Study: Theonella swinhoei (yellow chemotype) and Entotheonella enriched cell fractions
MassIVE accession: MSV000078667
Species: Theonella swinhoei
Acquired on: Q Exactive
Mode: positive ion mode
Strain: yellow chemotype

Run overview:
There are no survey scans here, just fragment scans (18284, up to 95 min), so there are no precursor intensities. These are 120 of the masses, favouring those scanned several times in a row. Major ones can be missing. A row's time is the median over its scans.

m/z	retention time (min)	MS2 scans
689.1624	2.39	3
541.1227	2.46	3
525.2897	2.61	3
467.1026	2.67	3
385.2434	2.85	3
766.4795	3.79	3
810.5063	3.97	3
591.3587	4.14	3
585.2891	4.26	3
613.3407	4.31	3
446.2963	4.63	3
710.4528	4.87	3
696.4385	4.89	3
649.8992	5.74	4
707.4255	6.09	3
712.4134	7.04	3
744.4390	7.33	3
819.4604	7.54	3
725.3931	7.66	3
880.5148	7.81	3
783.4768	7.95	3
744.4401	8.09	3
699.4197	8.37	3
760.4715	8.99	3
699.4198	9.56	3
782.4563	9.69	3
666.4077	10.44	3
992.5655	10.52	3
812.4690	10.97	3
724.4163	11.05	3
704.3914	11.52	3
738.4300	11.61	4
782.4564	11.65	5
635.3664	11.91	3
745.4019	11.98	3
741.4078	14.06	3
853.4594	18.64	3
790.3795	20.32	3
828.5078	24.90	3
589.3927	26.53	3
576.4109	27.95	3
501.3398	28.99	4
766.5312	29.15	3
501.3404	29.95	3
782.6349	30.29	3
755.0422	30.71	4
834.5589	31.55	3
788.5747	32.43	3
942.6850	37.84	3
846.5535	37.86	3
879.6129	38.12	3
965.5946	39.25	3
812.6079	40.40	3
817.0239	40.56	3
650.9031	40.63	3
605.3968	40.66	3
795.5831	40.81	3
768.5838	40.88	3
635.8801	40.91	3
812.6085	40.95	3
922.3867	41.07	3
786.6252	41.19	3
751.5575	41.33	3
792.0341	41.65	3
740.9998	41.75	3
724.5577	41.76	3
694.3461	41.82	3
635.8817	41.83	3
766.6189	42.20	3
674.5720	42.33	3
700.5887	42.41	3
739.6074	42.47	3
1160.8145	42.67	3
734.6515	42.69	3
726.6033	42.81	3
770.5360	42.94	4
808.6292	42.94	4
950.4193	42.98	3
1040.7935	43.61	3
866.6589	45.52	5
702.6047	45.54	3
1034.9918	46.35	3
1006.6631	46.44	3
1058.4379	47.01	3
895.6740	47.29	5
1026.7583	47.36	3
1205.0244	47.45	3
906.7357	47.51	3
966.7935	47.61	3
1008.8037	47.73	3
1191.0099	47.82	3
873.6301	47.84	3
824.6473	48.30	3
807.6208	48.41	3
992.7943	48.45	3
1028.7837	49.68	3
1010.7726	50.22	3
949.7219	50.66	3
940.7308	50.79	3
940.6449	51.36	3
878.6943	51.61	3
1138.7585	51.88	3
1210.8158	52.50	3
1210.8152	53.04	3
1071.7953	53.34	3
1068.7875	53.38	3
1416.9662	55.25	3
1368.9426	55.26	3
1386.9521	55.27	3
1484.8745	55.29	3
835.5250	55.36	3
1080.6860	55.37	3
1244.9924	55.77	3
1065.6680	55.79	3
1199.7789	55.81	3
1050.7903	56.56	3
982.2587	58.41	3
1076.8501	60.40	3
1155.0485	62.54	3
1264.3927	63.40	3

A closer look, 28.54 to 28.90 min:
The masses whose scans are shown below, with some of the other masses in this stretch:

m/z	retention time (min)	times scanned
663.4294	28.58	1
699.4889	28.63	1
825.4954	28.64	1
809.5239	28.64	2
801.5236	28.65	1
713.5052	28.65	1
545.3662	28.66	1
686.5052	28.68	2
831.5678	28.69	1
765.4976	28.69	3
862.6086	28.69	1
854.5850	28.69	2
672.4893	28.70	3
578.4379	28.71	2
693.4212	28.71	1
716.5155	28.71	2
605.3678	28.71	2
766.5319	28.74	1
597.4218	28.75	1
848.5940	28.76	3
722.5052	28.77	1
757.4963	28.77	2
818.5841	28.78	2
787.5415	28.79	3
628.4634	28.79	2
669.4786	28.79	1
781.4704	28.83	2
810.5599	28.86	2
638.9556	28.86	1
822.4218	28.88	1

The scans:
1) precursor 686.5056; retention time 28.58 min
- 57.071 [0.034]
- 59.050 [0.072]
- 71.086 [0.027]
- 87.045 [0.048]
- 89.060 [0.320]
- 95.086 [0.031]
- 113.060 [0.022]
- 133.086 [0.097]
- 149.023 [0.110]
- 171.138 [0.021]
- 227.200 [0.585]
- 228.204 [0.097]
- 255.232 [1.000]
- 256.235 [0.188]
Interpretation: [M+NH4]+ of C34H68O12; a weak lead is CCCCCCCCCCCCCC(=O)OCCOCCOCCOCCOCCOCCOCCOCCOCCOCCO or something close to it. Likely class: Fatty Acyls.
Fragment ions: m/z 59.050 C3H7O+; m/z 87.045 C4H7O2+; m/z 89.060 C4H9O2+; m/z 227.200 C14H27O2+; m/z 255.232 C16H31O2+
Possible structures for C34H68O12 [M+NH4]+ (probability): CCCCCCCCCCCCCC(=O)OCCOCCOCCOCCOCCOCCOCCOCCOCCOCCO, p=0.35; something else, p=0.65

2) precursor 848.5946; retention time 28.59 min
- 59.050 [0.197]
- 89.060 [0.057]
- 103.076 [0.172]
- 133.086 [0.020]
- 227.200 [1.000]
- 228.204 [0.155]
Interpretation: Likely CCCCCCCCCCCC(=O)OCCOCCOCCOCCOCCOCCOCCOCCOCCOCCOCCOCCOCCOCCOC or a close isomer (C41H82O16, [M+NH4]+).
Fragment ions: m/z 59.050 C3H7O+; m/z 89.060 C4H9O2+; m/z 103.076 C5H11O2+; m/z 227.200 C14H27O2+

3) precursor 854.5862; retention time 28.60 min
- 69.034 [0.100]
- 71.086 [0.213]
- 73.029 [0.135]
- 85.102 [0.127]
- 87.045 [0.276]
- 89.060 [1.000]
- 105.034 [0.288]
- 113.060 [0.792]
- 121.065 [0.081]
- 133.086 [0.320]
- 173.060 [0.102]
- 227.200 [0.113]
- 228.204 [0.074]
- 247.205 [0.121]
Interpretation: Tentative composition C43H84NO15+. This spectrum alone may not be enough to confirm it.
Fragment ions: m/z 69.034 C4H5O+; m/z 71.086 C5H11+; m/z 73.029 C3H5O2+; m/z 85.102 C6H13+; m/z 87.045 C4H7O2+; m/z 89.060 C4H9O2+; m/z 105.034 C7H5O+; m/z 113.060 C6H9O2+; m/z 121.065 C8H9O+; m/z 227.200 C14H27O2+; m/z 247.205 C17H27O+
Possible structures for C43H80O15 [M+NH4]+ (probability): CCCCCCCCCc1ccc(OCCOCCOCCOCCOCCOCCOCCOCCOCCOCCOCCOCCOCCOCCO)cc1, p=0.28; something else, p=0.72

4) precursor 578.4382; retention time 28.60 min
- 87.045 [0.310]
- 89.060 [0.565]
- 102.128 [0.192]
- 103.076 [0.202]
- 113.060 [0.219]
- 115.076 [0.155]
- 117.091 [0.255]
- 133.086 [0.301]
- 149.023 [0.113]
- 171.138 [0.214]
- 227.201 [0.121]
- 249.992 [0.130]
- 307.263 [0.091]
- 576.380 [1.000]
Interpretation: Low-mass fragments fit 102.128 C6H16N+, 89.060 C4H9O2+, 87.045 C4H7O2+.

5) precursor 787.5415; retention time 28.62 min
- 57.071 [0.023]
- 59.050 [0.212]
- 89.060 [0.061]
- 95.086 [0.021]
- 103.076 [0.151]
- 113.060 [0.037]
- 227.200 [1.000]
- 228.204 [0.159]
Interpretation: [M+H]+ of C39H78O15; a weak lead is CCCCCCCCCCCC(=O)OCCOCCOCCOCCOCCOCCOCCOCCOCCOCCOCCOCCOCCOC or something close to it.
Fragment ions: m/z 59.050 C3H7O+; m/z 89.060 C4H9O2+; m/z 103.076 C5H11O2+; m/z 227.200 C14H27O2+

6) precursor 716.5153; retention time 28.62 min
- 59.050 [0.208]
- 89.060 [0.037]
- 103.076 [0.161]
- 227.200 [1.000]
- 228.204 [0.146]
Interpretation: [M+NH4]+ of C35H70O13; a weak lead is CCCCCCCCCCCC(=O)OCCOCCOCCOCCOCCOCCOCCOCCOCCOCCOCCOC or something close to it.
Fragment ions: m/z 59.050 C3H7O+; m/z 103.076 C5H11O2+; m/z 227.200 C14H27O2+

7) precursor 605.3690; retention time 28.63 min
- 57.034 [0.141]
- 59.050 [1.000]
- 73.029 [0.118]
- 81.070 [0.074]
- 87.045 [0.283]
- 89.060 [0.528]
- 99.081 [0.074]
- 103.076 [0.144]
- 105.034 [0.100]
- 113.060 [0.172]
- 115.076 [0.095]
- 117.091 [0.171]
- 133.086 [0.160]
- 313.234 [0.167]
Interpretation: Tentative composition C29H58KO10+. Another ion of the same compound would help confirm this.
Fragment ions: m/z 57.034 C3H5O+; m/z 59.050 C3H7O+; m/z 73.029 C3H5O2+; m/z 81.070 C6H9+; m/z 87.045 C4H7O2+; m/z 89.060 C4H9O2+; m/z 99.081 C6H11O+; m/z 103.076 C5H11O2+; m/z 105.034 C7H5O+; m/z 113.060 C6H9O2+; m/z 115.076 C6H11O2+; m/z 117.091 C6H13O2+

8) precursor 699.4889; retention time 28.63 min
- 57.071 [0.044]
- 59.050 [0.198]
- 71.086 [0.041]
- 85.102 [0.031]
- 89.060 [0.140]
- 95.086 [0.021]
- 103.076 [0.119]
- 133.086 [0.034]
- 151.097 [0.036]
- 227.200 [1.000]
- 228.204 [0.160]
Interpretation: [M+H]+ of C35H70O13; a weak lead is CCCCCCCCCCCC(=O)OCCOCCOCCOCCOCCOCCOCCOCCOCCOCCOCCOC or something close to it.
Fragment ions: m/z 57.071 C4H9+; m/z 59.050 C3H7O+; m/z 71.086 C5H11+; m/z 89.060 C4H9O2+; m/z 103.076 C5H11O2+; m/z 227.200 C14H27O2+

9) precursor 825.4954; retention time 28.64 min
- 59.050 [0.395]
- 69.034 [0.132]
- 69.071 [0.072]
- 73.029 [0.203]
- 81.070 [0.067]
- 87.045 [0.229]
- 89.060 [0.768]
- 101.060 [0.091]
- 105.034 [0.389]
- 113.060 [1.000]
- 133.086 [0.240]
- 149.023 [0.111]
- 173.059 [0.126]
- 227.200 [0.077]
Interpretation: Tentative composition C39H78KO15+. Another ion of the same compound would help confirm this.
Fragment ions: m/z 59.050 C3H7O+; m/z 69.034 C4H5O+; m/z 69.071 C5H9+; m/z 73.029 C3H5O2+; m/z 81.070 C6H9+; m/z 87.045 C4H7O2+; m/z 89.060 C4H9O2+; m/z 101.060 C5H9O2+; m/z 105.034 C7H5O+; m/z 113.060 C6H9O2+; m/z 227.200 C14H27O2+

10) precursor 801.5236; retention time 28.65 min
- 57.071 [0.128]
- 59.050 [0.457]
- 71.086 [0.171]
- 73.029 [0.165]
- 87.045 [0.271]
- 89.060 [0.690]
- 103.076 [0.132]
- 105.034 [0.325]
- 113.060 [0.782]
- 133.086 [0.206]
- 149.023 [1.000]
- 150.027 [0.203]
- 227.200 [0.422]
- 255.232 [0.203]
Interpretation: Low-mass fragments fit 89.060 C4H9O2+, 87.045 C4H7O2+, 73.029 C3H5O2+, 71.086 C5H11+, 59.050 C3H7O+, 57.071 C4H9+.

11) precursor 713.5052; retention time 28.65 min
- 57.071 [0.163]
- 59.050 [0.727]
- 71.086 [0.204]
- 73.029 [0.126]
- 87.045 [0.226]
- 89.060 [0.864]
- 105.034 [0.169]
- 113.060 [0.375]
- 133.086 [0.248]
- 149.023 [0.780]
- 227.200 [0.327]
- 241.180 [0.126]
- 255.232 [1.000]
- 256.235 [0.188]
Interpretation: Tentative composition C36H73O13+.
Fragment ions: m/z 57.071 C4H9+; m/z 59.050 C3H7O+; m/z 71.086 C5H11+; m/z 73.029 C3H5O2+; m/z 87.045 C4H7O2+; m/z 89.060 C4H9O2+; m/z 105.034 C7H5O+; m/z 113.060 C6H9O2+; m/z 227.200 C14H27O2+; m/z 241.180 C14H25O3+; m/z 255.232 C16H31O2+

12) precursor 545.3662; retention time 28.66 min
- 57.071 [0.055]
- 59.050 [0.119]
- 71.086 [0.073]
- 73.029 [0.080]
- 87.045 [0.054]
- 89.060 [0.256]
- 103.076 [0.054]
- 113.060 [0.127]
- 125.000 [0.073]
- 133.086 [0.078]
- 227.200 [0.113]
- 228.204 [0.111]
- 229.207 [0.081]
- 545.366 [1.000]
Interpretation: [M+Na]+ of C27H54O9; a weak lead is CCCCCCCCCCCC(=O)OCCOCCOCCOCCOCCOCCOCCOC or something close to it. Likely class: Fatty Acyls. Another ion of the same compound would help confirm this.
Fragment ions: m/z 57.071 C4H9+; m/z 59.050 C3H7O+; m/z 71.086 C5H11+; m/z 73.029 C3H5O2+; m/z 87.045 C4H7O2+; m/z 89.060 C4H9O2+; m/z 103.076 C5H11O2+; m/z 113.060 C6H9O2+; m/z 227.200 C14H27O2+; m/z 545.366 precursor

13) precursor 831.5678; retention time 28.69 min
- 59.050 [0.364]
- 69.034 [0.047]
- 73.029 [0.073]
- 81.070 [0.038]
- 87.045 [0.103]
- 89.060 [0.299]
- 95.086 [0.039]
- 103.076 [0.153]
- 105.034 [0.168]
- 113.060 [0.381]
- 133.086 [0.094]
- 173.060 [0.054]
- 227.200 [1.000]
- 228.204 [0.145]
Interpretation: [M+H]+ of C41H82O16; a weak lead is CCCCCCCCCCCC(=O)OCCOCCOCCOCCOCCOCCOCCOCCOCCOCCOCCOCCOCCOCCOC or something close to it.
Fragment ions: m/z 59.050 C3H7O+; m/z 69.034 C4H5O+; m/z 73.029 C3H5O2+; m/z 87.045 C4H7O2+; m/z 89.060 C4H9O2+; m/z 103.076 C5H11O2+; m/z 105.034 C7H5O+; m/z 113.060 C6H9O2+; m/z 227.200 C14H27O2+

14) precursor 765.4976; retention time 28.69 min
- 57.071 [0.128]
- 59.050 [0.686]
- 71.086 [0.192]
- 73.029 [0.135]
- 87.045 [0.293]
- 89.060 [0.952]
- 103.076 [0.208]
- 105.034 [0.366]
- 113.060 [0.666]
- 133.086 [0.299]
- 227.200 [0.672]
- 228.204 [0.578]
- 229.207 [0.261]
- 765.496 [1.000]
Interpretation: [M+Na]+ of C37H74O14; a weak lead is CCCCCCCCCCCC(=O)OCCOCCOCCOCCOCCOCCOCCOCCOCCOCCOCCOCCOC or something close to it. Likely class: Fatty Acyls. Another ion of the same compound would help confirm this.
Fragment ions: m/z 57.071 C4H9+; m/z 59.050 C3H7O+; m/z 71.086 C5H11+; m/z 73.029 C3H5O2+; m/z 87.045 C4H7O2+; m/z 89.060 C4H9O2+; m/z 103.076 C5H11O2+; m/z 105.034 C7H5O+; m/z 113.060 C6H9O2+; m/z 227.200 C14H27O2+; m/z 765.496 precursor

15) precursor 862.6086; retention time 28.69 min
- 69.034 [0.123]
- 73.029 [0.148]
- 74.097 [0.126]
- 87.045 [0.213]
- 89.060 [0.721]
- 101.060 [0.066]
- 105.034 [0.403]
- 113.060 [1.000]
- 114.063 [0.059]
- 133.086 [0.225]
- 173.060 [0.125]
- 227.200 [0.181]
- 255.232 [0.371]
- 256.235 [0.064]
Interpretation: Low-mass fragments fit 89.060 C4H9O2+, 87.045 C4H7O2+, 74.097 C4H12N+, 73.029 C3H5O2+.

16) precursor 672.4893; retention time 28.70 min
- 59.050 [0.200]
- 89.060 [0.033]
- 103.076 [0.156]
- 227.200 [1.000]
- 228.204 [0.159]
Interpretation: Likely CCCCCCCCCCCC(=O)OCCOCCOCCOCCOCCOCCOCCOCCOCCOCCOC or a close isomer (C33H66O12, [M+NH4]+). Likely class: Fatty Acyls.
Fragment ions: m/z 59.050 C3H7O+; m/z 103.076 C5H11O2+; m/z 227.200 C14H27O2+

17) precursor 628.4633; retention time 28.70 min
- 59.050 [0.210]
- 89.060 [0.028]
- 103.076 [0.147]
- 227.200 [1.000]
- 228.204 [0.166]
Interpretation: [M+NH4]+ of C31H62O11; a weak lead is CCCCCCCCCCCC(=O)OCCOCCOCCOCCOCCOCCOCCOCCOCCOC or something close to it.
Fragment ions: m/z 59.050 C3H7O+; m/z 103.076 C5H11O2+; m/z 227.200 C14H27O2+
Possible structures for C31H62O11 [M+NH4]+ (probability): CCCCCCCCCCCC(=O)OCCOCCOCCOCCOCCOCCOCCOCCOCCOC, p=0.38; something else, p=0.62

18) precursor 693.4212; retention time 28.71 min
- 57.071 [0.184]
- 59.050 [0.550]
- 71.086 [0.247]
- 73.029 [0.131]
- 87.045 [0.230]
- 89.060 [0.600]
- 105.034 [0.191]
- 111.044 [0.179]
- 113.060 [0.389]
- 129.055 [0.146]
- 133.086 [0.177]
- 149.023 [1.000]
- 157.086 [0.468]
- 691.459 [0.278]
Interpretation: [M+K]+ of C33H66O12; a weak lead is CCCCCCCCCCCC(=O)OCCOCCOCCOCCOCCOCCOCCOCCOCCOCCOC or something close to it. Likely class: Fatty Acyls. Another ion of the same compound would help confirm this.
Fragment ions: m/z 57.071 C4H9+; m/z 59.050 C3H7O+; m/z 71.086 C5H11+; m/z 73.029 C3H5O2+; m/z 87.045 C4H7O2+; m/z 89.060 C4H9O2+; m/z 105.034 C7H5O+; m/z 111.044 C6H7O2+; m/z 113.060 C6H9O2+; m/z 129.055 C6H9O3+; m/z 157.086 C8H13O3+

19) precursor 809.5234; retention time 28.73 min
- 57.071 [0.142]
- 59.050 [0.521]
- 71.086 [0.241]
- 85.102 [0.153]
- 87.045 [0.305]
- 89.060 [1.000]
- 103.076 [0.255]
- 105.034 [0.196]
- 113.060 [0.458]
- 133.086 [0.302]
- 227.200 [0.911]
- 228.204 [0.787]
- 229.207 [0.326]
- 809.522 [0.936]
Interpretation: Tentative composition C39H78NaO15+. Another ion of the same compound would help confirm this.
Fragment ions: m/z 57.071 C4H9+; m/z 59.050 C3H7O+; m/z 71.086 C5H11+; m/z 85.102 C6H13+; m/z 87.045 C4H7O2+; m/z 89.060 C4H9O2+; m/z 103.076 C5H11O2+; m/z 105.034 C7H5O+; m/z 113.060 C6H9O2+; m/z 227.200 C14H27O2+; m/z 809.522 precursor

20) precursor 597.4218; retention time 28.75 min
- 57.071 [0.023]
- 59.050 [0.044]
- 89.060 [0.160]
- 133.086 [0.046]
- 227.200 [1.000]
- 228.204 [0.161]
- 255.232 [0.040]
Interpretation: [M+H]+ of C30H60O11; a weak lead is CCCCCCCCCCCC(=O)OCCOCCOCCOCCOCCOCCOCCOCCOCCO or something close to it. Likely class: Fatty Acyls.
Fragment ions: m/z 59.050 C3H7O+; m/z 89.060 C4H9O2+; m/z 227.200 C14H27O2+

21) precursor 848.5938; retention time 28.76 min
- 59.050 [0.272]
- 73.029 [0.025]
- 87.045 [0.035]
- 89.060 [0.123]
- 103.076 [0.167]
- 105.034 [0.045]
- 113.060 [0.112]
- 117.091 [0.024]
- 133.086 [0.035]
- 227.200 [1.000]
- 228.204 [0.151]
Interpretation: Likely CCCCCCCCCCCC(=O)OCCOCCOCCOCCOCCOCCOCCOCCOCCOCCOCCOCCOCCOCCOC or a close isomer (C41H82O16, [M+NH4]+).
Fragment ions: m/z 59.050 C3H7O+; m/z 89.060 C4H9O2+; m/z 103.076 C5H11O2+; m/z 105.034 C7H5O+; m/z 113.060 C6H9O2+; m/z 227.200 C14H27O2+

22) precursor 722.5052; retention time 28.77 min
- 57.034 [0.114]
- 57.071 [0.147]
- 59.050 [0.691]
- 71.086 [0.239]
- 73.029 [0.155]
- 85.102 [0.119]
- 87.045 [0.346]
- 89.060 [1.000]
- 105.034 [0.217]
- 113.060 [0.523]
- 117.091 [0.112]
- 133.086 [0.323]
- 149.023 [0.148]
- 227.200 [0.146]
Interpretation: Low-mass fragments fit 89.060 C4H9O2+, 87.045 C4H7O2+, 85.102 C6H13+, 73.029 C3H5O2+, 71.086 C5H11+, 59.050 C3H7O+, 57.071 C4H9+, 57.034 C3H5O+.

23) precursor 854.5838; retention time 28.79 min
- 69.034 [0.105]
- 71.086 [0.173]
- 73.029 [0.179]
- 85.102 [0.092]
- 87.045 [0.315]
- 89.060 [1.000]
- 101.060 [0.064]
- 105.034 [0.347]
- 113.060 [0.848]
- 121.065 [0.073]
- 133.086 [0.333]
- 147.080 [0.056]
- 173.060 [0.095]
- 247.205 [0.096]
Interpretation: Low-mass fragments fit 89.060 C4H9O2+, 87.045 C4H7O2+, 85.102 C6H13+, 73.029 C3H5O2+, 71.086 C5H11+.

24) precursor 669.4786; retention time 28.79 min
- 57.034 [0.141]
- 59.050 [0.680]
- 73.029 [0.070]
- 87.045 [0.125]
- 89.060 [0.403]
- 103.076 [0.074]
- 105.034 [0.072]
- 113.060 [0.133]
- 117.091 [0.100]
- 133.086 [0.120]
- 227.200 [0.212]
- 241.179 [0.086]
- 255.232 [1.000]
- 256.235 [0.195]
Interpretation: Ion formula C34H69O12+; adduct and structure open. Another ion of the same compound would help confirm this.
Fragment ions: m/z 57.034 C3H5O+; m/z 59.050 C3H7O+; m/z 73.029 C3H5O2+; m/z 87.045 C4H7O2+; m/z 89.060 C4H9O2+; m/z 103.076 C5H11O2+; m/z 105.034 C7H5O+; m/z 113.060 C6H9O2+; m/z 117.091 C6H13O2+; m/z 227.200 C14H27O2+; m/z 241.179 C14H25O3+; m/z 255.232 C16H31O2+

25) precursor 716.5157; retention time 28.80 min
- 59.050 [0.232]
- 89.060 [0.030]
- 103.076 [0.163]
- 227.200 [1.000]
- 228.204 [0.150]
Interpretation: [M+NH4]+ of C35H70O13; a weak lead is CCCCCCCCCCCC(=O)OCCOCCOCCOCCOCCOCCOCCOCCOCCOCCOCCOC or something close to it.
Fragment ions: m/z 59.050 C3H7O+; m/z 103.076 C5H11O2+; m/z 227.200 C14H27O2+

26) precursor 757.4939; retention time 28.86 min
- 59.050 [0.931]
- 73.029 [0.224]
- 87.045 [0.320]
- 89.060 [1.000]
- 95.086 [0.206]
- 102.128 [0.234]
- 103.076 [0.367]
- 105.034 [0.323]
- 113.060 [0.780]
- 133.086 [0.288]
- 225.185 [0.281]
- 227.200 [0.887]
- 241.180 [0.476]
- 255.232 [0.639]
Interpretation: Low-mass fragments fit 102.128 C6H16N+, 89.060 C4H9O2+, 87.045 C4H7O2+, 73.029 C3H5O2+, 59.050 C3H7O+.

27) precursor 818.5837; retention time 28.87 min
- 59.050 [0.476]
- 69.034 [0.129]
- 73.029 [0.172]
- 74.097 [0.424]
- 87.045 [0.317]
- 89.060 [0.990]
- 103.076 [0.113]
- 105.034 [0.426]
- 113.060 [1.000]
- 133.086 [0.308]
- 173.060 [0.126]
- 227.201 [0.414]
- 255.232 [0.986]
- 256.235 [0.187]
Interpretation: Tentative composition C40H84NO15+.
Fragment ions: m/z 59.050 C3H7O+; m/z 69.034 C4H5O+; m/z 73.029 C3H5O2+; m/z 87.045 C4H7O2+; m/z 89.060 C4H9O2+; m/z 103.076 C5H11O2+; m/z 105.034 C7H5O+; m/z 113.060 C6H9O2+; m/z 227.201 C14H27O2+; m/z 255.232 C16H31O2+

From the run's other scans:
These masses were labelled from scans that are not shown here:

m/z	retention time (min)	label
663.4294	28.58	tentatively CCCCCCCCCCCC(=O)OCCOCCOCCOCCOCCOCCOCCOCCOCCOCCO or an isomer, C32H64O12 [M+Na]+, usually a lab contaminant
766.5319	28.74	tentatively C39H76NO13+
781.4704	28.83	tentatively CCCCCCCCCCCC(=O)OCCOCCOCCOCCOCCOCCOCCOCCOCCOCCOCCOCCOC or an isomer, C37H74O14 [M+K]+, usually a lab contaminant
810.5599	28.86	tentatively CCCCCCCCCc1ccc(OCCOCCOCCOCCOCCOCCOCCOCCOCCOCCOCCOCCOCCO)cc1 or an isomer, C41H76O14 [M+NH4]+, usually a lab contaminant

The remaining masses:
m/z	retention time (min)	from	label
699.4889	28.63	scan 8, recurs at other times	tentatively CCCCCCCCCCCC(=O)OCCOCCOCCOCCOCCOCCOCCOCCOCCOCCOCCOC or an isomer, C35H70O13 [M+H]+, usually a lab contaminant (perhaps background, or a peak's tail)
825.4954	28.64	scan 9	tentatively C39H78KO15+
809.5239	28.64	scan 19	tentatively C39H78NaO15+
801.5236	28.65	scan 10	unlabelled
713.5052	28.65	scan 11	tentatively C36H73O13+
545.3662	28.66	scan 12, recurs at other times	tentatively CCCCCCCCCCCC(=O)OCCOCCOCCOCCOCCOCCOCCOC or an isomer, C27H54O9 [M+Na]+, usually a lab contaminant (perhaps background, or a peak's tail)
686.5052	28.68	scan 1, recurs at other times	tentatively CCCCCCCCCCCCCC(=O)OCCOCCOCCOCCOCCOCCOCCOCCOCCOCCO or an isomer, C34H68O12 [M+NH4]+, usually a lab contaminant (perhaps background, or a peak's tail)
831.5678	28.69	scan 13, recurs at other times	tentatively CCCCCCCCCCCC(=O)OCCOCCOCCOCCOCCOCCOCCOCCOCCOCCOCCOCCOCCOCCOC or an isomer, C41H82O16 [M+H]+, usually a lab contaminant (perhaps background, or a peak's tail)
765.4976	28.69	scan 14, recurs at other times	tentatively CCCCCCCCCCCC(=O)OCCOCCOCCOCCOCCOCCOCCOCCOCCOCCOCCOCCOC or an isomer, C37H74O14 [M+Na]+, usually a lab contaminant (perhaps background, or a peak's tail)
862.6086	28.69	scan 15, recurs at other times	unlabelled (perhaps background, or a peak's tail)
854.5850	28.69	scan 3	tentatively C43H84NO15+
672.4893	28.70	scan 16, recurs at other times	likely CCCCCCCCCCCC(=O)OCCOCCOCCOCCOCCOCCOCCOCCOCCOCCOC or an isomer, C33H66O12 [M+NH4]+, usually a lab contaminant (perhaps background, or a peak's tail)
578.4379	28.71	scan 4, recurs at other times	unlabelled (perhaps background, or a peak's tail)
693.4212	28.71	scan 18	tentatively CCCCCCCCCCCC(=O)OCCOCCOCCOCCOCCOCCOCCOCCOCCOCCOC or an isomer, C33H66O12 [M+K]+, usually a lab contaminant
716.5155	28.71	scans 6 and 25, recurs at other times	tentatively CCCCCCCCCCCC(=O)OCCOCCOCCOCCOCCOCCOCCOCCOCCOCCOCCOC or an isomer, C35H70O13 [M+NH4]+, usually a lab contaminant (perhaps background, or a peak's tail)
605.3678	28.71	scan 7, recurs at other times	tentatively C29H58KO10+ (perhaps background, or a peak's tail)
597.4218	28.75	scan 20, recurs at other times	tentatively CCCCCCCCCCCC(=O)OCCOCCOCCOCCOCCOCCOCCOCCOCCO or an isomer, C30H60O11 [M+H]+, usually a lab contaminant (perhaps background, or a peak's tail)
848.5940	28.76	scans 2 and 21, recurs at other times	likely CCCCCCCCCCCC(=O)OCCOCCOCCOCCOCCOCCOCCOCCOCCOCCOCCOCCOCCOCCOC or an isomer, C41H82O16 [M+NH4]+, usually a lab contaminant (perhaps background, or a peak's tail)
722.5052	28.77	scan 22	unlabelled
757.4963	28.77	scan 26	unlabelled
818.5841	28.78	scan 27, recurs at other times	tentatively C40H84NO15+ (perhaps background, or a peak's tail)
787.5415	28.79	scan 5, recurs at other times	tentatively CCCCCCCCCCCC(=O)OCCOCCOCCOCCOCCOCCOCCOCCOCCOCCOCCOCCOCCOC or an isomer, C39H78O15 [M+H]+, usually a lab contaminant (perhaps background, or a peak's tail)
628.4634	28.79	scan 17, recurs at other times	tentatively CCCCCCCCCCCC(=O)OCCOCCOCCOCCOCCOCCOCCOCCOCCOC or an isomer, C31H62O11 [M+NH4]+, usually a lab contaminant (perhaps background, or a peak's tail)
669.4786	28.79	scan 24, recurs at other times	probably C34H69O12+ (perhaps background, or a peak's tail)
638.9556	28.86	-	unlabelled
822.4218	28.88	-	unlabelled